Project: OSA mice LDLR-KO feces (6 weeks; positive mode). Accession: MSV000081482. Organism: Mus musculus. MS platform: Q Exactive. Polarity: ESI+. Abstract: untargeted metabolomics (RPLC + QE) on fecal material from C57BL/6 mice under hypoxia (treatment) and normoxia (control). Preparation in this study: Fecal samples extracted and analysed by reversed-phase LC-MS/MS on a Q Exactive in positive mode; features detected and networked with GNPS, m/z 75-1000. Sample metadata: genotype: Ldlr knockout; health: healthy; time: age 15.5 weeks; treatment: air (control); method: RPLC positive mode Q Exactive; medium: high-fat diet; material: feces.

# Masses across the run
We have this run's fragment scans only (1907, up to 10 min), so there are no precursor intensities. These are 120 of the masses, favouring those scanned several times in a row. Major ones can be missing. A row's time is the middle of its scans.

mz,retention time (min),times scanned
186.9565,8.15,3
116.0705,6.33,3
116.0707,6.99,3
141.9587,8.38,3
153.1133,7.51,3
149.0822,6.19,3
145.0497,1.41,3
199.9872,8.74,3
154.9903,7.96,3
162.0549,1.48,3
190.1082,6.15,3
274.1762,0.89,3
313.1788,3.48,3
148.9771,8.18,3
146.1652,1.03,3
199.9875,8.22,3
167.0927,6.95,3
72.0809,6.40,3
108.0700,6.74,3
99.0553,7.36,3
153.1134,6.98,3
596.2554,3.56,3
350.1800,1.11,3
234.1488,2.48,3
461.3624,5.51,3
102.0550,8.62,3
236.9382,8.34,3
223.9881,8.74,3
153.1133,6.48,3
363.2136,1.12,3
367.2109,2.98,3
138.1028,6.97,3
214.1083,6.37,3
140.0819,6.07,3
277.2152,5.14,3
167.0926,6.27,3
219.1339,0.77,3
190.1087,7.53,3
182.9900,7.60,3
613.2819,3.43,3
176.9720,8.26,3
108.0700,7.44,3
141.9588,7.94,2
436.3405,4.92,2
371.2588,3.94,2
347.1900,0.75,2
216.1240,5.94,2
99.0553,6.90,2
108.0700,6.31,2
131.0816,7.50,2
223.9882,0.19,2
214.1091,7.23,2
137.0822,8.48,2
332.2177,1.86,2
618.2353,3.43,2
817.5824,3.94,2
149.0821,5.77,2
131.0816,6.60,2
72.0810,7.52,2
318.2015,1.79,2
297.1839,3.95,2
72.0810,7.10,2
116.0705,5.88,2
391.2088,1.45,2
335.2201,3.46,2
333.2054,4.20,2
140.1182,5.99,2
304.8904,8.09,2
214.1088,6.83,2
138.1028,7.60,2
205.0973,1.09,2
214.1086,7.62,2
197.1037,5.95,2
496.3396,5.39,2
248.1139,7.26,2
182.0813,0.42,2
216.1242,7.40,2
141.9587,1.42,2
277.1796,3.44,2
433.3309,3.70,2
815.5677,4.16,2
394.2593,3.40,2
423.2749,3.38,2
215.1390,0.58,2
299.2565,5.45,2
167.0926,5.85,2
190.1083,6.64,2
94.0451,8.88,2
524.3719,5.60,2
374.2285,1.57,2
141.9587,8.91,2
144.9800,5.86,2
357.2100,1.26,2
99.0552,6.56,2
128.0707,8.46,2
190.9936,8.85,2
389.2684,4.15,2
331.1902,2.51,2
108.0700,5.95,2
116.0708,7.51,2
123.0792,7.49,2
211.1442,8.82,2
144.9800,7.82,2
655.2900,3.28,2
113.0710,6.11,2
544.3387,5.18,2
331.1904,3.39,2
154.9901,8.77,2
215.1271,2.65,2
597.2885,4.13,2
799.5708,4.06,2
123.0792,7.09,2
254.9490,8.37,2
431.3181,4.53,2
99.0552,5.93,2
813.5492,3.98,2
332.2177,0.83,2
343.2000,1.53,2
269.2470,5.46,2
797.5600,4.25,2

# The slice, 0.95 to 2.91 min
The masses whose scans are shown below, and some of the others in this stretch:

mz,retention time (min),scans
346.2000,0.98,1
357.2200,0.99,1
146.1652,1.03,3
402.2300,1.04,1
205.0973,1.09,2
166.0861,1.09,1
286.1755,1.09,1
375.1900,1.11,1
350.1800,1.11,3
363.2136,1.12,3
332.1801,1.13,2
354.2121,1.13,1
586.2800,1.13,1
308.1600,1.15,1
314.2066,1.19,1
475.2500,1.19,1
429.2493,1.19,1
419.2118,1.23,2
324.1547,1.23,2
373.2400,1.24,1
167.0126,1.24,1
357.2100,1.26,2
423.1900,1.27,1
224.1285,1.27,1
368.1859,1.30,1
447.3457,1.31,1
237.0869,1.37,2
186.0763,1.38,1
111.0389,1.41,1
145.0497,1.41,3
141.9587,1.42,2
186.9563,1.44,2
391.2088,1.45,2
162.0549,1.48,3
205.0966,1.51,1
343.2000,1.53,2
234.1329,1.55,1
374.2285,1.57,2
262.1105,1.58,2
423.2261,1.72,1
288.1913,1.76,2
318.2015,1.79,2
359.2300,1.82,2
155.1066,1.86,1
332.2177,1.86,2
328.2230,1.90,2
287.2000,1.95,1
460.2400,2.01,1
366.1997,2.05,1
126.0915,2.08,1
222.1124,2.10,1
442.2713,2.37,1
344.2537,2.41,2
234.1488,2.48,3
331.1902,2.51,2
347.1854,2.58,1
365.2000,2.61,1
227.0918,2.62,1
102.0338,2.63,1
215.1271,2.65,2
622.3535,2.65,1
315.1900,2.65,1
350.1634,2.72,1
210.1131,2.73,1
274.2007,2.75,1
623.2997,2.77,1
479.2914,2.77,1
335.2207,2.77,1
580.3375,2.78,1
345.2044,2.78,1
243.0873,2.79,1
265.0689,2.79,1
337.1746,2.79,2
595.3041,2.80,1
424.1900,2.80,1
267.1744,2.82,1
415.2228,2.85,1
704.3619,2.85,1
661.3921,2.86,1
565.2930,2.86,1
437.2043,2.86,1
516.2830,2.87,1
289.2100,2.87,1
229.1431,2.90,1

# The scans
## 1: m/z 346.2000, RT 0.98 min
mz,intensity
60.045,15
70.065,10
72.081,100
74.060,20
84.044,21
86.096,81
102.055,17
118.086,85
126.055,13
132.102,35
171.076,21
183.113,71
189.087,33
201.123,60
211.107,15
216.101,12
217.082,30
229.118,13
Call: Tentatively Glu-Val-Val, CC(C)C(NC(=O)C(NC(=O)C(N)CCC(=O)O)C(C)C)C(=O)O or a related isomer (C15H27N3O6, [M+H]+). Likely class: Polypeptides.
Fragment ions: m/z 60.045 C2H6NO+; m/z 70.065 C4H8N+; m/z 72.081 C4H10N+; m/z 74.060 C3H8NO+; m/z 84.044 C4H6NO+; m/z 86.096 C5H12N+; m/z 102.055 C4H8NO2+; m/z 118.086 C5H12NO2+; m/z 126.055 C6H8NO2+; m/z 132.102 C6H14NO2+; m/z 171.076 C7H11N2O3+; m/z 183.113 C9H15N2O2+; m/z 189.087 C7H13N2O4+; m/z 201.123 C9H17N2O3+; m/z 211.107 C10H15N2O3+; m/z 216.101 C13H14NO2+; m/z 217.082 C8H13N2O5+; m/z 229.118 C10H17N2O4+
Ranked candidates for C15H27N3O6 [M+H]+: Glu-Val-Val, CC(C)C(NC(=O)C(NC(=O)C(N)CCC(=O)O)C(C)C)C(=O)O, p=0.10; not listed, p=0.90

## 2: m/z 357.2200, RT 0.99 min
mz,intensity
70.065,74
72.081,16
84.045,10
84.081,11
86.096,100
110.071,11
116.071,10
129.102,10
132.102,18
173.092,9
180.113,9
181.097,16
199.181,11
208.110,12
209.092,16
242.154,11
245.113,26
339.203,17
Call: Candidate ion formulas, none certain: C18H33N2O3S+ 0.18. Low-mass fragments fit 116.071 C5H10NO2+, 86.096 C5H12N+, 84.081 C5H10N+, 84.045 C4H6NO+, 72.081 C4H10N+, 70.065 C4H8N+.

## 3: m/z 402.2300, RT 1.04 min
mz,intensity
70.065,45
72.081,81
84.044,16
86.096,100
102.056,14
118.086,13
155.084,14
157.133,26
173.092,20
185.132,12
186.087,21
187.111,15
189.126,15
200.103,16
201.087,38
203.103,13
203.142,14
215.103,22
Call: Low-mass fragments fit 118.086 C5H12NO2+, 102.056 C4H8NO2+, 86.096 C5H12N+, 84.044 C4H6NO+, 72.081 C4H10N+, 70.065 C4H8N+.

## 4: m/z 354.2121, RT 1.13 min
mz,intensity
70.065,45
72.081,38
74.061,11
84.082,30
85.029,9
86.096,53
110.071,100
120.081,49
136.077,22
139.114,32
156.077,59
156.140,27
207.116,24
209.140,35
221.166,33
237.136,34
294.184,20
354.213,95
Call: Tentative composition C16H28N5O4+.
Fragment ions: m/z 70.065 C4H8N+; m/z 72.081 C4H10N+; m/z 74.061 C3H8NO+; m/z 84.082 C5H10N+; m/z 85.029 C4H5O2+; m/z 86.096 C5H12N+; m/z 110.071 C5H8N3+; m/z 120.081 C8H10N+; m/z 156.077 C6H10N3O2+; m/z 209.140 C10H17N4O+; m/z 221.166 C13H21N2O+; m/z 237.136 C11H17N4O2+; m/z 354.213 C16H28N5O4+ (precursor)

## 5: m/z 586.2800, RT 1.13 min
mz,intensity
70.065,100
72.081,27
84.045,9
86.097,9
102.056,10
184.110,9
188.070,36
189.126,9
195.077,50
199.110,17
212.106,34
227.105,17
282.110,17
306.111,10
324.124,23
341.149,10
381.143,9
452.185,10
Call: Tentative composition C24H40N7O10+. A better scan would help confirm this.
Fragment ions: m/z 70.065 C4H8N+; m/z 72.081 C4H10N+; m/z 84.045 C4H6NO+; m/z 86.097 C5H12N+; m/z 102.056 C4H8NO2+; m/z 188.070 C11H10NO2+; m/z 195.077 C9H11N2O3+; m/z 199.110 C12H13N3+•; m/z 212.106 C14H14NO+

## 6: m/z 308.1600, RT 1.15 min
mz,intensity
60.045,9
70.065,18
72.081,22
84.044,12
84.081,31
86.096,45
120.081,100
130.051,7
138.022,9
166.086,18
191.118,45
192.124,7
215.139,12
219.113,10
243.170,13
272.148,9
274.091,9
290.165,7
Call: Tentatively H-Ala-Phe-Ala-OH, CC(N)C(=O)NC(Cc1ccccc1)C(=O)NC(C)C(=O)O or a related isomer (C15H21N3O4, [M+H]+).
Fragment ions: m/z 60.045 C2H6NO+; m/z 70.065 C4H8N+; m/z 72.081 C4H10N+; m/z 84.044 C4H6NO+; m/z 84.081 C5H10N+; m/z 86.096 C5H12N+; m/z 120.081 C8H10N+; m/z 166.086 C9H12NO2+; m/z 191.118 C11H15N2O+; m/z 215.139 C10H19N2O3+ (C5H3NO lost); m/z 219.113 C12H15N2O2+ (C3H7NO2 lost)
Ranked candidates for C15H21N3O4 [M+H]+: H-Ala-Phe-Ala-OH, CC(N)C(=O)NC(Cc1ccccc1)C(=O)NC(C)C(=O)O, p=0.11; not listed, p=0.89

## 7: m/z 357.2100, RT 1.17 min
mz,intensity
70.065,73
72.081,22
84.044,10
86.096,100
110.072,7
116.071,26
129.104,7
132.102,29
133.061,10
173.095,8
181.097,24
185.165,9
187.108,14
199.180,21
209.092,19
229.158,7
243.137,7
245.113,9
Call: Low-mass fragments fit 116.071 C5H10NO2+, 86.096 C5H12N+, 84.044 C4H6NO+, 72.081 C4H10N+, 70.065 C4H8N+.

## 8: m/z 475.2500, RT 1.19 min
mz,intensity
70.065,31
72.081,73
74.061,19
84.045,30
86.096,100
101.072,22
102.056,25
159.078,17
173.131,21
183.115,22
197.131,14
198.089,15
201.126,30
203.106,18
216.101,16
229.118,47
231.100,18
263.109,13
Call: Ion C19H35N6O8+, likely [M+H]+ of C19H34N6O8; structure open. A better scan would help confirm this.
Fragment ions: m/z 70.065 C4H8N+; m/z 72.081 C4H10N+; m/z 74.061 C3H8NO+; m/z 84.045 C4H6NO+; m/z 86.096 C5H12N+; m/z 101.072 C4H9N2O+; m/z 102.056 C4H8NO2+; m/z 159.078 C9H9N3+•; m/z 201.126 C14H17O+; m/z 229.118 C10H17N2O4+; m/z 263.109 C7H15N6O5+
Ranked candidates for C19H34N6O8 [M+H]+: CC(C)CC(NC(=O)C(NC(=O)C(CC(N)=O)NC(=O)C(N)CCC(N)=O)C(C)O)C(=O)O (in silico), p=0.07; CCC(C)C(NC(=O)C(NC(=O)C(CC(N)=O)NC(=O)C(N)CCC(N)=O)C(C)O)C(=O)O (in silico), p=0.03; not listed, p=0.90

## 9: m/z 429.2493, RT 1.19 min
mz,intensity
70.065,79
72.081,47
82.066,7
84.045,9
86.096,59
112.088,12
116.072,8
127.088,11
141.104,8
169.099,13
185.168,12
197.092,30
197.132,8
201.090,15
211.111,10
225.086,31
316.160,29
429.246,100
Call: Low-mass fragments fit 116.072 C5H10NO2+, 86.096 C5H12N+, 84.045 C4H6NO+, 82.066 C5H8N+, 72.081 C4H10N+, 70.065 C4H8N+.

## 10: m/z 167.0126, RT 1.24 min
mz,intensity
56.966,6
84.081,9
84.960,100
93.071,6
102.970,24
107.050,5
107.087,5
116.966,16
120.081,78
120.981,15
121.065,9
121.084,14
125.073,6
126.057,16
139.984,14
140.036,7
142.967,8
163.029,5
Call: Probably not a sample metabolite as such: calcium adduct ion, CaC5H7N2O2+. A better scan would help confirm this.

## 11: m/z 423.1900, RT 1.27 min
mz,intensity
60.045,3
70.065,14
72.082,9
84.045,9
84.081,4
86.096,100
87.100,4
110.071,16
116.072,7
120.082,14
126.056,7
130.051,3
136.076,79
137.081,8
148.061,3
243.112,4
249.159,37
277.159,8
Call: Low-mass fragments fit 86.096 C5H12N+, 84.045 C4H6NO+, 72.082 C4H10N+, 70.065 C4H8N+.

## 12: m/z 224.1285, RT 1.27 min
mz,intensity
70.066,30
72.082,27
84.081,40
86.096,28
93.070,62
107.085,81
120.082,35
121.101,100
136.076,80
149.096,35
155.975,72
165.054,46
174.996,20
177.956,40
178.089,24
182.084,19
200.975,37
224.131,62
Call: Candidate ion formulas, none certain: C12H18NO3+ 0.50. Losses from the precursor: C3H9N to 165.054, C2H5NO2 to 149.096. Low-mass fragments fit 121.101 C9H13+, 107.085 C8H11+, 93.070 C7H9+, 86.096 C5H12N+, 84.081 C5H10N+, 72.082 C4H10N+, 70.066 C4H8N+.

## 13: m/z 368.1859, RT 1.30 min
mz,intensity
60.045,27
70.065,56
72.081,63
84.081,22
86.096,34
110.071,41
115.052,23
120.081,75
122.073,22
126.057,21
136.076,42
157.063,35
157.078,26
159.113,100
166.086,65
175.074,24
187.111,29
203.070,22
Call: Low-mass fragments fit 120.081 C8H10N+, 86.096 C5H12N+, 84.081 C5H10N+, 72.081 C4H10N+, 70.065 C4H8N+, 60.045 C2H6NO+.

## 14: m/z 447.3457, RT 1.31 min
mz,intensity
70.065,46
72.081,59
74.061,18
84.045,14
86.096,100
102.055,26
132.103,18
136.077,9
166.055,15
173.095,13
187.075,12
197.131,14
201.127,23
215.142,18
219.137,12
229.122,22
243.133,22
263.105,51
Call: Low-mass fragments fit 102.055 C4H8NO2+, 86.096 C5H12N+, 84.045 C4H6NO+, 74.061 C3H8NO+, 72.081 C4H10N+, 70.065 C4H8N+.

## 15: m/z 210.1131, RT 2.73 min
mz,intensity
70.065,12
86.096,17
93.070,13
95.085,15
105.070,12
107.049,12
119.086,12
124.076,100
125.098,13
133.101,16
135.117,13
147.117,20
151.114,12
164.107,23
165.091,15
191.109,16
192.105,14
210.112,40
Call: Ion C11H16NO3+, likely [M+H]+ of C11H15NO3; structure open.
Fragment ions: m/z 70.065 C4H8N+; m/z 86.096 C5H12N+; m/z 93.070 C7H9+; m/z 95.085 C7H11+; m/z 105.070 C8H9+; m/z 107.049 C7H7O+; m/z 119.086 C9H11+ (C2H5NO3 lost); m/z 124.076 C7H10NO+ (C4H6O2 lost); m/z 133.101 C10H13+ (CH3NO3 lost); m/z 135.117 C10H15+ (CHNO3 lost); m/z 164.107 C10H14NO+ (CH2O2 lost); m/z 165.091 C10H13O2+ (CH3NO lost); m/z 210.112 C11H16NO3+ (precursor)

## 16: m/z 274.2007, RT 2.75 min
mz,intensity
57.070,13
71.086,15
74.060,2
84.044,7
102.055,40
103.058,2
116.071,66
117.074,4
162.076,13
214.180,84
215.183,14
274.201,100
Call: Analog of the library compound (CCCCCCCCNC(CC(=O)O)C(=O)O); mass difference +28.0313, +C2H4. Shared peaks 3, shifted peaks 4. That gives C14H27NO4 ([M+H]+). Treat the relationship as a lead only.
Fragment ions: m/z 57.070 C4H9+; m/z 71.086 C5H11+; m/z 84.044 C4H6NO+; m/z 102.055 C4H8NO2+; m/z 116.071 C5H10NO2+; m/z 162.076 C6H12NO4+; m/z 214.180 C12H24NO2+ (C2H4O2 lost); m/z 274.201 C14H28NO4+ (precursor)

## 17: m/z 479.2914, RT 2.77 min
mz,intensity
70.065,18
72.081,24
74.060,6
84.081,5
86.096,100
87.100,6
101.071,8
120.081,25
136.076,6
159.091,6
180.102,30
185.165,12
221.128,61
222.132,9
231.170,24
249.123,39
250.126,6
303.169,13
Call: Candidate ion formulas, none certain: C26H43N2O4S+ 0.08. Low-mass fragments fit 159.091 C10H11N2+, 120.081 C8H10N+, 101.071 C4H9N2O+, 86.096 C5H12N+, 84.081 C5H10N+, 74.060 C3H8NO+, 72.081 C4H10N+, 70.065 C4H8N+.

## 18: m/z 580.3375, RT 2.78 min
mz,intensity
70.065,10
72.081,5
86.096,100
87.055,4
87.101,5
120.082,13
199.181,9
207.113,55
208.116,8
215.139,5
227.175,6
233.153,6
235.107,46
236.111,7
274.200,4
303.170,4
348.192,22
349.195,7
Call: Ion C28H46N5O8+, likely [M+H]+ of C28H45N5O8; structure open.
Fragment ions: m/z 70.065 C4H8N+; m/z 72.081 C4H10N+; m/z 86.096 C5H12N+; m/z 199.181 C11H23N2O+; m/z 207.113 C11H15N2O2+; m/z 215.139 C10H19N2O3+; m/z 227.175 C12H23N2O2+; m/z 233.153 C15H21O2+; m/z 235.107 C12H15N2O3+; m/z 348.192 C18H26N3O4+

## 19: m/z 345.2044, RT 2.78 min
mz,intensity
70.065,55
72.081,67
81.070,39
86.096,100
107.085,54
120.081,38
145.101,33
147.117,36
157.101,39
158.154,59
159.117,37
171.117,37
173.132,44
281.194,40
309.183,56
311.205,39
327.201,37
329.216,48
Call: Losses from the precursor: 2 H2O to 309.183. Low-mass fragments fit 173.132 C13H17+, 171.117 C13H15+, 159.117 C12H15+, 157.101 C12H13+, 147.117 C11H15+, 145.101 C11H13+, 120.081 C8H10N+, 107.085 C8H11+, 86.096 C5H12N+, 81.070 C6H9+, 72.081 C4H10N+, 70.065 C4H8N+.

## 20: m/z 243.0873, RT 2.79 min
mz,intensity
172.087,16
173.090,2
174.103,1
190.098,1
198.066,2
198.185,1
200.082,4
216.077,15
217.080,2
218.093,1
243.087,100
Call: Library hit: lumichrome; C12H10N4O2; [M+H]+; Cc1cc2nc3[nH]c(=O)[nH]c(=O)c3nc2cc1C.
Fragment ions: m/z 172.087 C10H10N3+ (C2HNO2 lost); m/z 198.066 C11H8N3O+ (CH3NO lost); m/z 200.082 C11H10N3O+ (HNCO lost); m/z 216.077 C11H10N3O2+ (HCN lost); m/z 243.087 C12H11N4O2+ (precursor)

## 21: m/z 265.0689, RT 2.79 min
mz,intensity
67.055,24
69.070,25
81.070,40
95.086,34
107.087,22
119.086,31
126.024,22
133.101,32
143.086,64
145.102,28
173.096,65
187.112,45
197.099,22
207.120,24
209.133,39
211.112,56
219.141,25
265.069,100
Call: Appears at about the same time as scan 20, and together they fit one molecule, C12H10N4O2, as [M+H]+ there and [M+Na]+ here. So this ion is probably C12H10N4NaO2+.

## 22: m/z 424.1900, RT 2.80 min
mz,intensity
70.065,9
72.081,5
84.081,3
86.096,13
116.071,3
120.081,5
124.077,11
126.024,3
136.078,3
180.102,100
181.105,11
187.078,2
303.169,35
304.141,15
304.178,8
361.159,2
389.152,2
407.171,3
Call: Candidate ion formulas, none certain: C20H30N3O5S+ 0.12. Low-mass fragments fit 86.096 C5H12N+, 70.065 C4H8N+.

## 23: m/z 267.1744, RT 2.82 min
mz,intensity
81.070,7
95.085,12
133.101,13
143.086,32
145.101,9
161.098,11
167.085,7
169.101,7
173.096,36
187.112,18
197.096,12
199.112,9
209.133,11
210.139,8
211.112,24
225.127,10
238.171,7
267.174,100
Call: Composition C19H23O+; not identified further.
Fragment ions: m/z 81.070 C6H9+; m/z 95.085 C7H11+; m/z 133.101 C10H13+; m/z 143.086 C11H11+; m/z 145.101 C11H13+; m/z 167.085 C13H11+; m/z 169.101 C13H13+ (C6H10O lost); m/z 173.096 C12H13O+ (C7H10 lost); m/z 187.112 C13H15O+ (C6H8 lost); m/z 197.096 C14H13O+ (C5H10 lost); m/z 199.112 C14H15O+ (C5H8 lost); m/z 209.133 C16H17+ (C3H6O lost); m/z 210.139 C16H18+•; m/z 211.112 C15H15O+ (C4H8 lost); m/z 225.127 C16H17O+ (C3H6 lost); m/z 238.171 C18H22+•; m/z 267.174 C19H23O+ (precursor)

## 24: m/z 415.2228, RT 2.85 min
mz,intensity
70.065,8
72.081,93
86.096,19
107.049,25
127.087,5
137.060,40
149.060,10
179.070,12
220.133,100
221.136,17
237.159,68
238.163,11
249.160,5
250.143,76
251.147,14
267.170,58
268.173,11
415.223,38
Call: Ion C23H31N2O5+, likely [M+H]+ of C23H30N2O5; structure open. Likely class: Phenols.
Fragment ions: m/z 70.065 C4H8N+; m/z 72.081 C4H10N+; m/z 86.096 C5H12N+; m/z 107.049 C7H7O+; m/z 127.087 C6H11N2O+; m/z 137.060 C8H9O2+; m/z 149.060 C9H9O2+; m/z 179.070 C10H11O3+; m/z 220.133 C13H18NO2+; m/z 237.159 C13H21N2O2+; m/z 249.160 C14H21N2O2+; m/z 250.143 C14H20NO3+; m/z 267.170 C14H23N2O3+; m/z 415.223 C23H31N2O5+ (precursor)
Ranked candidates for C23H30N2O5 [M+H]+: COc1cc(CCC(=O)NCCCCNC(=O)CCc2ccc(O)cc2)ccc1O (in silico), p=0.21; not listed, p=0.79

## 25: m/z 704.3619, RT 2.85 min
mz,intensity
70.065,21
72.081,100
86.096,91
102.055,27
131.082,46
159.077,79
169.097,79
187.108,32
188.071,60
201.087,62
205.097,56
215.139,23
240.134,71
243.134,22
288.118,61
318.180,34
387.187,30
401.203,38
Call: Ion C33H50N7O10+, likely [M+H]+ of C33H49N7O10; structure open.
Fragment ions: m/z 70.065 C4H8N+; m/z 72.081 C4H10N+; m/z 86.096 C5H12N+; m/z 102.055 C4H8NO2+; m/z 131.082 C5H11N2O2+; m/z 159.077 C6H11N2O3+; m/z 169.097 C8H13N2O2+; m/z 187.108 C8H15N2O3+; m/z 188.071 C11H10NO2+; m/z 205.097 C11H13N2O2+; m/z 215.139 C10H19N2O3+; m/z 240.134 C11H18N3O3+; m/z 288.118 C11H18N3O6+; m/z 318.180 C17H24N3O3+; m/z 401.203 C17H29N4O7+

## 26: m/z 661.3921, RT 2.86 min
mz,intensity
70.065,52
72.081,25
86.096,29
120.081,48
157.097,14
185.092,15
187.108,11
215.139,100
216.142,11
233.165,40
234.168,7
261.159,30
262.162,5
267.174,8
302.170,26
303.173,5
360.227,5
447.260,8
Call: Ion C33H53N6O8+, likely [M+H]+ of C33H52N6O8; structure open. Likely class: Polypeptides.
Fragment ions: m/z 70.065 C4H8N+; m/z 72.081 C4H10N+; m/z 86.096 C5H12N+; m/z 120.081 C8H10N+; m/z 157.097 C7H13N2O2+; m/z 185.092 C8H13N2O3+; m/z 187.108 C8H15N2O3+; m/z 215.139 C10H19N2O3+; m/z 233.165 C14H21N2O+; m/z 261.159 C15H21N2O2+; m/z 267.174 C19H23O+; m/z 447.260 C23H35N4O5+
Ranked candidates for C33H52N6O8 [M+H]+: CC(C)CC(NC(=O)C(N)Cc1ccccc1)C(=O)NC(C(=O)NC(CO)C(=O)N1CCCC1C(=O)NC(C(=O)O)C(C)C)C(C)C (in silico), p=0.14; not listed, p=0.86

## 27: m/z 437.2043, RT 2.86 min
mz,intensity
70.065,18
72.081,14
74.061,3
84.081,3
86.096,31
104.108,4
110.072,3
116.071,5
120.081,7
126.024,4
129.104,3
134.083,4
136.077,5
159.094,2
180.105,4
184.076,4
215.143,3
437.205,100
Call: Elutes with scan 24, and together they fit one molecule, C23H30N2O5, as [M+H]+ there and [M+Na]+ here. So this ion is probably C23H30N2NaO5+.
Fragment ions: m/z 70.065 C4H8N+; m/z 72.081 C4H10N+; m/z 74.061 C3H8NO+; m/z 84.081 C5H10N+; m/z 86.096 C5H12N+; m/z 104.108 C5H14NO+; m/z 116.071 C5H10NO2+; m/z 120.081 C8H10N+; m/z 134.083 C8H10N2+•; m/z 184.076 C12H10NO+; m/z 215.143 C15H19O+; m/z 437.205 C23H30N2NaO5+ (precursor)

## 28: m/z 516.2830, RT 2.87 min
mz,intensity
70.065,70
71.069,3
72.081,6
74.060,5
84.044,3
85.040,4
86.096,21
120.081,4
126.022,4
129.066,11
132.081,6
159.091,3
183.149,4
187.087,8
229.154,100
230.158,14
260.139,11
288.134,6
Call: Ion C26H38N5O6+, likely [M+H]+ of C26H37N5O6; structure open.
Fragment ions: m/z 70.065 C4H8N+; m/z 72.081 C4H10N+; m/z 74.060 C3H8NO+; m/z 86.096 C5H12N+; m/z 120.081 C8H10N+; m/z 129.066 C5H9N2O2+; m/z 132.081 C9H10N+; m/z 187.087 C11H11N2O+; m/z 229.154 C11H21N2O3+; m/z 260.139 C14H18N3O2+; m/z 288.134 C15H18N3O3+
Ranked candidates for C26H37N5O6 [M+H]+: CCC(C)C(NC(=O)C1CCCN1C(=O)C(Cc1c[nH]c2ccccc12)NC(=O)C(N)C(C)O)C(=O)O (in silico), p=0.09; CC(C)CC(NC(=O)C1CCCN1C(=O)C(Cc1c[nH]c2ccccc12)NC(=O)C(N)C(C)O)C(=O)O (in silico), p=0.04; not listed, p=0.87

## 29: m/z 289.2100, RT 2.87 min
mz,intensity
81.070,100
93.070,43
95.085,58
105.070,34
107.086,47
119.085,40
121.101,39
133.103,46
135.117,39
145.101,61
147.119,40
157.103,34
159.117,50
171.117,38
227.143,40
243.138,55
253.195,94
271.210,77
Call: Low-mass fragments fit 81.070 C6H9+.

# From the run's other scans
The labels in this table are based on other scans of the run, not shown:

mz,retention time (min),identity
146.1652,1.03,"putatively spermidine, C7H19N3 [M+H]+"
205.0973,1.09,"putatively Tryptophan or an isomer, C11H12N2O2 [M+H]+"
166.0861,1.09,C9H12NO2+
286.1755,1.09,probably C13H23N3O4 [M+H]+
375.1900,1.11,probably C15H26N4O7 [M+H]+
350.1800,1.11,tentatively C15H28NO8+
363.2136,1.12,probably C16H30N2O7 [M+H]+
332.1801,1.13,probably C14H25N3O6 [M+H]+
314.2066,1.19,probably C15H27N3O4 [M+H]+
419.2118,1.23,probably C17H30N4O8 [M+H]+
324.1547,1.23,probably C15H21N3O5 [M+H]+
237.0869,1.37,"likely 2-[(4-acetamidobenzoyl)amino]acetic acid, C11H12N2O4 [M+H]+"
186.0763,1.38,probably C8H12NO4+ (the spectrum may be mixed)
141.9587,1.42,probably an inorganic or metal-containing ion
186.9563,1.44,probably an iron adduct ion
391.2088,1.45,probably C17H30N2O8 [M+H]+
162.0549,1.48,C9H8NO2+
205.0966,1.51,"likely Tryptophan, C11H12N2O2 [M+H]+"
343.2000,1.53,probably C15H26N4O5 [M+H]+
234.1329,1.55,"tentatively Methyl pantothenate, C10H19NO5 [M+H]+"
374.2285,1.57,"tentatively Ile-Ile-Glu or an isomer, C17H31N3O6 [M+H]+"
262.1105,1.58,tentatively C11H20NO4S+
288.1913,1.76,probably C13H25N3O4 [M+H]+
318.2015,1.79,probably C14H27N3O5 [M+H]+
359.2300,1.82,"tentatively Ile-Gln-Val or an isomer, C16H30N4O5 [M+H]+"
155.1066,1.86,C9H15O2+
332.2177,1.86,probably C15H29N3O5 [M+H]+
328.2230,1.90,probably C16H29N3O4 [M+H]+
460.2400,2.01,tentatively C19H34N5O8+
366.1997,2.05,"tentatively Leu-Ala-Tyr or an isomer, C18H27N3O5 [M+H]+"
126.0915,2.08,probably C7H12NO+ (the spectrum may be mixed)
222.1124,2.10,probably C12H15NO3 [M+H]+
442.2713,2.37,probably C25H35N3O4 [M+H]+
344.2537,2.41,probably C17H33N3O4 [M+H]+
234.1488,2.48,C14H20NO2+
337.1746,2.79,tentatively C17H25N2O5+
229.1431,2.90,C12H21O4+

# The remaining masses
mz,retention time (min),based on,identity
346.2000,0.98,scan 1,"tentatively Glu-Val-Val or an isomer, C15H27N3O6 [M+H]+"
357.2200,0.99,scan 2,no label
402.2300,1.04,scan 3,no label
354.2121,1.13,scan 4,tentatively C16H28N5O4+
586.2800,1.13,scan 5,tentatively C24H40N7O10+
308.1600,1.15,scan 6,"tentatively H-Ala-Phe-Ala-OH or an isomer, C15H21N3O4 [M+H]+"
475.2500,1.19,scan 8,probably C19H34N6O8 [M+H]+
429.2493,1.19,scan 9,no label
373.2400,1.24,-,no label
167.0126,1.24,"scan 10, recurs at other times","probably a calcium adduct ion (perhaps background, or a peak's tail)"
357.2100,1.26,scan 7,no label
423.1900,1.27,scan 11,no label
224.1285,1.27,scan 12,no label
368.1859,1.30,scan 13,no label
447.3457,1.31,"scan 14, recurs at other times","no label (perhaps background, or a peak's tail)"
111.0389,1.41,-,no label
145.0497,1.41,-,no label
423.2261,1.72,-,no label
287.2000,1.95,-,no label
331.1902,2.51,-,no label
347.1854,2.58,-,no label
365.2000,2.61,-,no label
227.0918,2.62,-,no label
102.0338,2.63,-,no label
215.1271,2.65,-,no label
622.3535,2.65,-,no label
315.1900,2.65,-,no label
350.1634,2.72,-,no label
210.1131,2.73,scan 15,probably C11H15NO3 [M+H]+
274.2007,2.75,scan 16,probably C14H27NO4 [M+H]+
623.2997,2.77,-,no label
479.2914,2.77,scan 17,no label
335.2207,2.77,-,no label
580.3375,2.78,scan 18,probably C28H45N5O8 [M+H]+
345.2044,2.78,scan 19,no label
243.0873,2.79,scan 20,"putatively lumichrome, C12H10N4O2 [M+H]+"
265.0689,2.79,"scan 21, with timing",probably [M+Na]+ of the molecule that gives 243.0873 (putatively lumichrome)
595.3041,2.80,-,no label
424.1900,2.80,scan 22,no label
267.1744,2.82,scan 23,C19H23O+
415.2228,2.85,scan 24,probably C23H30N2O5 [M+H]+
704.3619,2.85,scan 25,probably C33H49N7O10 [M+H]+
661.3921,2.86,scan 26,probably C33H52N6O8 [M+H]+
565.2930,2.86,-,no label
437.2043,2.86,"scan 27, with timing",probably [M+Na]+ of the molecule that gives 415.2228 (C23H30N2O5)
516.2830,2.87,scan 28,probably C26H37N5O6 [M+H]+
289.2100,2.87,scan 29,no label

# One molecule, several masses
- At 2.79 min, 2 masses probably come from one molecule, putatively lumichrome (C12H10N4O2): 243.0873 [M+H]+ and 265.0689 [M+Na]+.
- At 2.85 min, 2 masses probably come from one molecule, C23H30N2O5: 415.2228 [M+H]+ and 437.2043 [M+Na]+.